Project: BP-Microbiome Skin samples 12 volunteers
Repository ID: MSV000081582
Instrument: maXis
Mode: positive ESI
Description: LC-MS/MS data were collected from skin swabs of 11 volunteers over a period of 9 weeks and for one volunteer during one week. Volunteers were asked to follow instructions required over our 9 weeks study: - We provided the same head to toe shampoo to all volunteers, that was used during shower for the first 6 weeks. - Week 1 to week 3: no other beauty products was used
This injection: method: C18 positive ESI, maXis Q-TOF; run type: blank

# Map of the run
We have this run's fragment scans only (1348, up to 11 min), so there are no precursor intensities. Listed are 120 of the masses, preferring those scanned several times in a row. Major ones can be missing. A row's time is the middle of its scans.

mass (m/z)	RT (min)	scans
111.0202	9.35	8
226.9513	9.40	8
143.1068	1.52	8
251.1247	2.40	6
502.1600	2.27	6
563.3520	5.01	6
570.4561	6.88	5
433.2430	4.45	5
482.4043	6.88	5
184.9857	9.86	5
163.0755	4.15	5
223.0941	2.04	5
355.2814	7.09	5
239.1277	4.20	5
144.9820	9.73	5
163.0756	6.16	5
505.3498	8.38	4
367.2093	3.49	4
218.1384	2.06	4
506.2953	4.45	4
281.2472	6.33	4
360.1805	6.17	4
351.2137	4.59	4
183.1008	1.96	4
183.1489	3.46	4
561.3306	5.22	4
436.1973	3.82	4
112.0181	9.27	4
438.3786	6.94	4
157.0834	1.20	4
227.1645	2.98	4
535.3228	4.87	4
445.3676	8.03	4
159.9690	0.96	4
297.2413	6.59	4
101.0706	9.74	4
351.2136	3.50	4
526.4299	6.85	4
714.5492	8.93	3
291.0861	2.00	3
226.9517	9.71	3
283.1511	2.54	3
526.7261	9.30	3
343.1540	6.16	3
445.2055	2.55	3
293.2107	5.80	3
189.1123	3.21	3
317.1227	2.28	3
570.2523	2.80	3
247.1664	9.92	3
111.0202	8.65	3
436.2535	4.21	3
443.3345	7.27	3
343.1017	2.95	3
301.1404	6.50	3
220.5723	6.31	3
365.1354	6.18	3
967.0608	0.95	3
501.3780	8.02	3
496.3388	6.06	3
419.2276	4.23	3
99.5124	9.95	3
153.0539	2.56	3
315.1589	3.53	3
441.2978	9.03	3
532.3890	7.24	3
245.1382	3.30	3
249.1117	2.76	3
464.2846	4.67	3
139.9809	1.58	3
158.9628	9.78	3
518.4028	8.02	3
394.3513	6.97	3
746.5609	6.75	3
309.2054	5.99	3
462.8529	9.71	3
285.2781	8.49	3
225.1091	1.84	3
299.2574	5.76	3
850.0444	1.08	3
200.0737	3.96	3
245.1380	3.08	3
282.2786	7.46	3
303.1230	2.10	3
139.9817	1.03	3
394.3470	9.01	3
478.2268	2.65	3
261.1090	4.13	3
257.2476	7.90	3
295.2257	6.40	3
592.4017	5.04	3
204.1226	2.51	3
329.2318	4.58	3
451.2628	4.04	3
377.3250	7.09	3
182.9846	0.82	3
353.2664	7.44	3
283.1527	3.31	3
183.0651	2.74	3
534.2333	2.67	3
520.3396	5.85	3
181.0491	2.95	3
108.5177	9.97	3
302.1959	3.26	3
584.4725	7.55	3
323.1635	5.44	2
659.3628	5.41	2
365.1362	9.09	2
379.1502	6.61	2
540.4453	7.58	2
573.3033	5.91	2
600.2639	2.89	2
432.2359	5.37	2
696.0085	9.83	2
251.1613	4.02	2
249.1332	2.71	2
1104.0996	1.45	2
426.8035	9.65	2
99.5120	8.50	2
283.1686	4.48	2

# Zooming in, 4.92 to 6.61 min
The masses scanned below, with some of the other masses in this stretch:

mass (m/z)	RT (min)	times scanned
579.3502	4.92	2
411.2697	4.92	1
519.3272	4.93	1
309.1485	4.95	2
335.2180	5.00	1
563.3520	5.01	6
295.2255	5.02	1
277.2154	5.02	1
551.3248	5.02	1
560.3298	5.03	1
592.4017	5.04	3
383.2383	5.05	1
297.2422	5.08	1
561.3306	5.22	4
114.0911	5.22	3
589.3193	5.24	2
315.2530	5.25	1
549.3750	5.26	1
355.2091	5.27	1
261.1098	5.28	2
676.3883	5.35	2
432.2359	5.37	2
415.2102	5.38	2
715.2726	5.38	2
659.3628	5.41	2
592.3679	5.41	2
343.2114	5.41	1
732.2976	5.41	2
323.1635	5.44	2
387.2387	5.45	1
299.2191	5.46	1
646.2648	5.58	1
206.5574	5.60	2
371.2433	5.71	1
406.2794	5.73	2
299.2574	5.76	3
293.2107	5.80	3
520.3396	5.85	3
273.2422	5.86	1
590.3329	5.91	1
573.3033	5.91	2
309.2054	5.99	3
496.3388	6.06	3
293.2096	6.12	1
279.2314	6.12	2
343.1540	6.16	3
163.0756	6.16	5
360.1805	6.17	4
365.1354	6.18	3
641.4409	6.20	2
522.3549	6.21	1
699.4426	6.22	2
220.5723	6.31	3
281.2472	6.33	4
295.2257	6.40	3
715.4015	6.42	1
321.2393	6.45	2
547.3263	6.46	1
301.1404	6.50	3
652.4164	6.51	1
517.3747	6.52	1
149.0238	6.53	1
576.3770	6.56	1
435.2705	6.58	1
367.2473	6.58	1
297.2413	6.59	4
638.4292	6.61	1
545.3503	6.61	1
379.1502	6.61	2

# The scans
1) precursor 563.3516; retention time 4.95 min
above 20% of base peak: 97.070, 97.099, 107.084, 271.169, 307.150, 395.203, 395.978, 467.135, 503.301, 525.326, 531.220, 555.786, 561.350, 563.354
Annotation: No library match. No formula scored well.

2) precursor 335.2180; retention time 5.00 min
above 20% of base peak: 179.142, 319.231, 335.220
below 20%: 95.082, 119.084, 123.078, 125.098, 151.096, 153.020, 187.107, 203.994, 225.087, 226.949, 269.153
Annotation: Tentative composition C18H32NaO4+. Another ion of the same compound would help confirm this.

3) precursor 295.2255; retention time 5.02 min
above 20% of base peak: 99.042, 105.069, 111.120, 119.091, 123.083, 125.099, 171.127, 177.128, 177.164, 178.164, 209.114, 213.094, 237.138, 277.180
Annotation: Tentative composition C18H31O3+. This scan alone may not settle the call. Much of the strong signal is not assigned to this ion.

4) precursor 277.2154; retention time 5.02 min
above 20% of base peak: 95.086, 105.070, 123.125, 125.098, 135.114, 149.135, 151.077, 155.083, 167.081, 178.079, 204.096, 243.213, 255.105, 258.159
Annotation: Tentative composition C18H29O2+. Another ion of the same compound would help confirm this. Much of the strong signal is not assigned to this ion.

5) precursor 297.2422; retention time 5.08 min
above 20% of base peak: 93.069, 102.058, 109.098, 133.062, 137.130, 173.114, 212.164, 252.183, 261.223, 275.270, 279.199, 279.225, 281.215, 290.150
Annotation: Tentative composition C18H33O3+. Much of the strong signal is not assigned to this ion.

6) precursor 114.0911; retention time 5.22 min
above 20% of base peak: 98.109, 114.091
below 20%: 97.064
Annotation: Ion formula C6H12NO+; adduct and structure open. This scan alone may not settle the call.

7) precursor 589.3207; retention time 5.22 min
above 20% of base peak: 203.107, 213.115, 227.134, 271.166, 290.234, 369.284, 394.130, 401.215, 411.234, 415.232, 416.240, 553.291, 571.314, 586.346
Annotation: Tentative composition C29H49O12+. Another ion of the same compound would help confirm this. Much of the strong signal is not assigned to this ion.

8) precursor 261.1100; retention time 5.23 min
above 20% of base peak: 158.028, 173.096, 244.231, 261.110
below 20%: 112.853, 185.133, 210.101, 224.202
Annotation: Ion formula C13H18NaO4+; adduct and structure open. Another ion of the same compound would help confirm this.

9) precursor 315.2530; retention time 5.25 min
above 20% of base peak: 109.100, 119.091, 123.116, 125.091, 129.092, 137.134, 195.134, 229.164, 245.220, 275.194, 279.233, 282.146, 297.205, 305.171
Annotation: Tentative composition C18H35O4+. Much of the strong signal is not assigned to this ion.

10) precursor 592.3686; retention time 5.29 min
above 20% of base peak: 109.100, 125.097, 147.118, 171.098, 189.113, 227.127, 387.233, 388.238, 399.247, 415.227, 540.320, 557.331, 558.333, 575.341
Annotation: Tentative composition C29H54NO11+. Another ion of the same compound would help confirm this. Confidence 0.79.
Peaks:
575.341 = C29H51O11+ (NH3 lost)
557.331 = C29H49O10+ (H2O + NH3 lost)
540.320 = C28H46NO9+
227.127 = C12H19O4+
189.113 = C9H17O4+
147.118 = C11H15+
125.097 = C8H13O+
109.100 = C8H13+

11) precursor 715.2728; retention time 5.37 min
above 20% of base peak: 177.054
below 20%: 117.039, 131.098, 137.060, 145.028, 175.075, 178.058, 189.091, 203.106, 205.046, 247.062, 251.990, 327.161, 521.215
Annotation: Tentatively COc1cc(C=CC(=O)OCC(Cc2ccc(O)c(OC)c2)C(COC(=O)C=Cc2ccc(O)c(OC)c2)Cc2ccc(O)c(OC)c2)ccc1O (C40H42O12, [M+H]+). Confidence 0.69. Likely class: Dibenzylbutane lignans.
Ranked candidates for C40H42O12 [M+H]+:
COc1cc(C=CC(=O)OCC(Cc2ccc(O)c(OC)c2)C(COC(=O)C=Cc2ccc(O)c(OC)c2)Cc2ccc(O)c(OC)c2)ccc1O (0.69)
COc1ccc(C=CC(=O)OCC(Cc2ccc(O)c(OC)c2)C(COC(=O)C=Cc2ccc(O)c(OC)c2)Cc2ccc(O)c(OC)c2)cc1O (0.04)
not listed (0.27)
Peaks:
327.161 = C20H23O4+
247.062 = C13H11O5+
203.106 = C13H15O2+
189.091 = C12H13O2+
177.054 = C10H9O3+
175.075 = C11H11O2+
145.028 = C9H5O2+
137.060 = C8H9O2+

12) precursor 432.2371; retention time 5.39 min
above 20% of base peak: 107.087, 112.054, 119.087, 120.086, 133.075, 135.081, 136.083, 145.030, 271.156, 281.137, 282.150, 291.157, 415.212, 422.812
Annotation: Tentative composition C24H34NO6+. This scan alone may not settle the call.

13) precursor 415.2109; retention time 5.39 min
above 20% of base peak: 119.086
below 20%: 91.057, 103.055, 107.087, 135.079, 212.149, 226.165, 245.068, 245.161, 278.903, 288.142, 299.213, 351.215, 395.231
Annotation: Ion formula C24H31O6+; adduct and structure open. This scan alone may not settle the call. Much of the strong signal is not assigned to this ion.

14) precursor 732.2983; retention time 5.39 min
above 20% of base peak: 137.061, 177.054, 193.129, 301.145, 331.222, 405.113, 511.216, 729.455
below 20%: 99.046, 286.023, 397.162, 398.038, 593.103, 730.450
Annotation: Appears at about the same time as scan 11, and together they fit one molecule, C40H42O12, as [M+H]+ there and [M+NH4]+ here. The ion is then C40H46NO12+.
Peaks:
405.113 = C27H17O4+
398.038 = C15H12NO12+
397.162 = C23H25O6+
177.054 = C10H9O3+

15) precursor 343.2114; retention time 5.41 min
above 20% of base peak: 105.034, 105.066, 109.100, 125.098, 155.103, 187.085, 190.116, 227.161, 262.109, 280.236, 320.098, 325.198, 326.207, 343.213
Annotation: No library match. No formula scored well. Neutral losses: H2O to 325.198.

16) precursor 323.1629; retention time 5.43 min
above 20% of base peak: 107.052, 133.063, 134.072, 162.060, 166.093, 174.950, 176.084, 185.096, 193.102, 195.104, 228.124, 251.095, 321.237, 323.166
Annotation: Ion formula C21H23O3+; adduct and structure open. This scan alone may not settle the call. Much of the strong signal is not assigned to this ion.

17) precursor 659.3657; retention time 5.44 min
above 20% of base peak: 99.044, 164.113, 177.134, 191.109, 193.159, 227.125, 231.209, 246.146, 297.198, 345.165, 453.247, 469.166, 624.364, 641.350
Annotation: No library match. No formula scored well.

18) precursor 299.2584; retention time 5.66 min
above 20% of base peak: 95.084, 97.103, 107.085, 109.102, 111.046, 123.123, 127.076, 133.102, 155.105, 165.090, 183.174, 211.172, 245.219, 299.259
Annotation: Ion formula C18H35O3+; adduct and structure open. Much of the strong signal is not assigned to this ion.

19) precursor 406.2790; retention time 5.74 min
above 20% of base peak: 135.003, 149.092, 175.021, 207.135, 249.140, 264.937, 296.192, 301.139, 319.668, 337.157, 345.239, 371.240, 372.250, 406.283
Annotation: Ion formula C20H40NO7+; adduct and structure open. This scan alone may not settle the call. Much of the strong signal is not assigned to this ion.

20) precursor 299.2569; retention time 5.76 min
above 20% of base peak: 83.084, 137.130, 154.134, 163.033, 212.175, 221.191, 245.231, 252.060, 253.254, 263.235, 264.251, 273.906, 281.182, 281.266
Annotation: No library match. No formula scored well. Neutral losses: 2 H2O to 263.235. Fragments with one fitting formula: 83.084 C6H11+.

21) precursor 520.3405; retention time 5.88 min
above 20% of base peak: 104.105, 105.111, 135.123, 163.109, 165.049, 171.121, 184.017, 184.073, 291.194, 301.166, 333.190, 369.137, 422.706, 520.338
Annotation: Tentative composition C26H51NO7P+. This scan alone may not settle the call. Much of the strong signal is not assigned to this ion.

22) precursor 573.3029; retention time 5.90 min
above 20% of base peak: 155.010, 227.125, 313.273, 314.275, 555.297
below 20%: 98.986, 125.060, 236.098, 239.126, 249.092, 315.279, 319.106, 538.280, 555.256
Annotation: Tentatively the lipid LPI 16:0 (C25H49O12P, [M+H]+).

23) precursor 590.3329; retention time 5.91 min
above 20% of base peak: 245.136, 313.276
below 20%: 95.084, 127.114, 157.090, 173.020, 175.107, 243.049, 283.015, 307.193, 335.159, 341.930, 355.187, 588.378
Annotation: Elutes with scan 22, and together they fit one molecule, C25H49O12P, as [M+H]+ there and [M+NH4]+ here. That would make the ion C25H53NO12P+.
Peaks:
355.187 = C15H32O7P+
245.136 = C12H21O5+
243.049 = C10H11O7+
173.020 = C3H10O6P+
95.084 = C7H11+

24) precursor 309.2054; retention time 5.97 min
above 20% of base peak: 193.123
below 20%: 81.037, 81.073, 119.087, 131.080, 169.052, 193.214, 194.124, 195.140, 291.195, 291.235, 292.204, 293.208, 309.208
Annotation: Tentative composition C18H29O4+. This scan alone may not settle the call. Confidence 0.90.
Peaks:
309.208 = precursor
291.195 = C18H27O3+ (H2O lost)
193.123 = C12H17O2+ (C6H12O2 lost)

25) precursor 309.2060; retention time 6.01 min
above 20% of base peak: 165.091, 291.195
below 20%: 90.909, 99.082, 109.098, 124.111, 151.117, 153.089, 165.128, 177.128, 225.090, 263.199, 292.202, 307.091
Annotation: Tentative composition C18H29O4+. Confidence 0.83.
Peaks:
291.195 = C18H27O3+ (H2O lost)
263.199 = C17H27O2+ (CH2O2 lost)
177.128 = C12H17O+ (C6H12O3 lost)
165.128 = C11H17O+ (C7H12O3 lost)
165.091 = C10H13O2+ (C8H16O2 lost)
99.082 = C6H11O+

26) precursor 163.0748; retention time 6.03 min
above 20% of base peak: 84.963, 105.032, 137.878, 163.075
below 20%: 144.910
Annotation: Tentative composition C10H11O2+.

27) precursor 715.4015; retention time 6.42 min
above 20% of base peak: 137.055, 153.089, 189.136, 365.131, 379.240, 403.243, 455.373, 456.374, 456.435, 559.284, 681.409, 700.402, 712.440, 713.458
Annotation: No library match. No formula scored well. Neutral losses: H2S to 681.409.

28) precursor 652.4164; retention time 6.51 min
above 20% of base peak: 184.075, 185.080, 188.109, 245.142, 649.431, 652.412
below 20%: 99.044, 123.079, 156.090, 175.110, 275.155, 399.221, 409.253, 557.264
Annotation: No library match. No formula scored well.

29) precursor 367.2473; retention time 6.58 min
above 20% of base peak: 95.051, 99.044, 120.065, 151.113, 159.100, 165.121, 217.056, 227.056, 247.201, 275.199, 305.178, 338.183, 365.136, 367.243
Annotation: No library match. No formula scored well. Fragments with one fitting formula: 120.065 C4H10NO3+.

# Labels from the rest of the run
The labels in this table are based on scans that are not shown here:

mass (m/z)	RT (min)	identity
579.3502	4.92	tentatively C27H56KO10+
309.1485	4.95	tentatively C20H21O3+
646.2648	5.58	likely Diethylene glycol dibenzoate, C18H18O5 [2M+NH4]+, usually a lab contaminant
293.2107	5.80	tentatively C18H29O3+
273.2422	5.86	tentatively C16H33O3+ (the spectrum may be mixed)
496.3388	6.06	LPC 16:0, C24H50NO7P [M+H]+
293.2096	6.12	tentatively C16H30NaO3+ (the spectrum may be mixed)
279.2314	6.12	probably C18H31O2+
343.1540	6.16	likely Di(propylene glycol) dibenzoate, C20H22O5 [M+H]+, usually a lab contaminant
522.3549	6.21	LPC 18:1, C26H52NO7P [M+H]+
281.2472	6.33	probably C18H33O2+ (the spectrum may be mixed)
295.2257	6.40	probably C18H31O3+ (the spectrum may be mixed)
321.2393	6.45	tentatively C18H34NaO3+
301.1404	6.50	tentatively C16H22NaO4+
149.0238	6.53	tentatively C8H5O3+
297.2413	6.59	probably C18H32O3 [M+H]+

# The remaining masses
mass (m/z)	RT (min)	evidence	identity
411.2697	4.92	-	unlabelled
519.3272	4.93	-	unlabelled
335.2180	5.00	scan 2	tentatively C18H32NaO4+
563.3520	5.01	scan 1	unlabelled
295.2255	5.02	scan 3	tentatively C18H31O3+ (the spectrum may be mixed)
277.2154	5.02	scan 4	tentatively C18H29O2+ (the spectrum may be mixed)
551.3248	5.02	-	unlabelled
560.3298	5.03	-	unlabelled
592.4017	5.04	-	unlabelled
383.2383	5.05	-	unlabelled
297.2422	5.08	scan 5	tentatively C18H33O3+ (the spectrum may be mixed)
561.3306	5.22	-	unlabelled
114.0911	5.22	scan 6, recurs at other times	probably C6H12NO+ (perhaps background, or a peak's tail)
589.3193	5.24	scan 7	tentatively C29H49O12+ (the spectrum may be mixed)
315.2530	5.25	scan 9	tentatively C18H35O4+ (the spectrum may be mixed)
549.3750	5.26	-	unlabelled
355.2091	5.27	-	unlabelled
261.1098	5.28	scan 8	probably C13H18NaO4+
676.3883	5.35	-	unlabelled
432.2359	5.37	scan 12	tentatively C24H34NO6+
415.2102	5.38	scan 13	probably C24H31O6+ (the spectrum may be mixed)
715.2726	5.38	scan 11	tentatively COc1cc(C=CC(=O)OCC(Cc2ccc(O)c(OC)c2)C(COC(=O)C=Cc2ccc(O)c(OC)c2)Cc2ccc(O)c(OC)c2)ccc1O, C40H42O12 [M+H]+
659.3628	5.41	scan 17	unlabelled
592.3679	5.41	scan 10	tentatively C29H54NO11+
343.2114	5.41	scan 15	unlabelled
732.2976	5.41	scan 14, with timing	probably [M+NH4]+ of the molecule that gives 715.2726 (C40H42O12)
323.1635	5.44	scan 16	probably C21H23O3+ (the spectrum may be mixed)
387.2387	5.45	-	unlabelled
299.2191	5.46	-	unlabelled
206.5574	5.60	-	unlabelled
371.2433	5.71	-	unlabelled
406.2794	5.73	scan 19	probably C20H40NO7+ (the spectrum may be mixed)
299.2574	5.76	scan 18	probably C18H35O3+ (the spectrum may be mixed)
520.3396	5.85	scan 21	tentatively C26H51NO7P+ (the spectrum may be mixed)
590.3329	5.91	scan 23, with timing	probably [M+NH4]+ of the molecule that gives 573.3033 (tentatively LPI 16:0)
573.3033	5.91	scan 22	tentatively LPI 16:0, C25H49O12P [M+H]+
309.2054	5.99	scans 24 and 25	tentatively C18H29O4+
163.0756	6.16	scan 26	tentatively C10H11O2+
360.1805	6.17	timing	probably [M+NH4]+ of the molecule that gives 343.1540 (likely Di(propylene glycol) dibenzoate), usually a lab contaminant
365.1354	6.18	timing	probably [M+Na]+ of the molecule that gives 343.1540 (likely Di(propylene glycol) dibenzoate), usually a lab contaminant
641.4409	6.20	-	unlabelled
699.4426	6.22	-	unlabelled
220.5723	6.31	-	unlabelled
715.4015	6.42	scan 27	unlabelled
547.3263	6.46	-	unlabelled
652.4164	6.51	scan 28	unlabelled
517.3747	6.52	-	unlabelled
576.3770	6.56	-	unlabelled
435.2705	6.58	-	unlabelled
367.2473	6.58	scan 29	unlabelled
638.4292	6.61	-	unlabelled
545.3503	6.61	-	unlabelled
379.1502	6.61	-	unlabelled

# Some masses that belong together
- At 5.38 min, 2 masses probably come from one molecule, tentatively COc1cc(C=CC(=O)OCC(Cc2ccc(O)c(OC)c2)C(COC(=O)C=Cc2ccc(O)c(OC)c2)Cc2ccc(O)c(OC)c2)ccc1O (C40H42O12): 715.2726 [M+H]+ and 732.2976 [M+NH4]+.
- At 5.91 min, 2 masses probably come from one molecule, tentatively LPI 16:0 (C25H49O12P): 573.3033 [M+H]+ and 590.3329 [M+NH4]+.
- At 6.16 min, 3 masses probably come from one molecule, likely Di(propylene glycol) dibenzoate (C20H22O5), usually a lab contaminant: 343.1540 [M+H]+, 365.1354 [M+Na]+ and 360.1805 [M+NH4]+.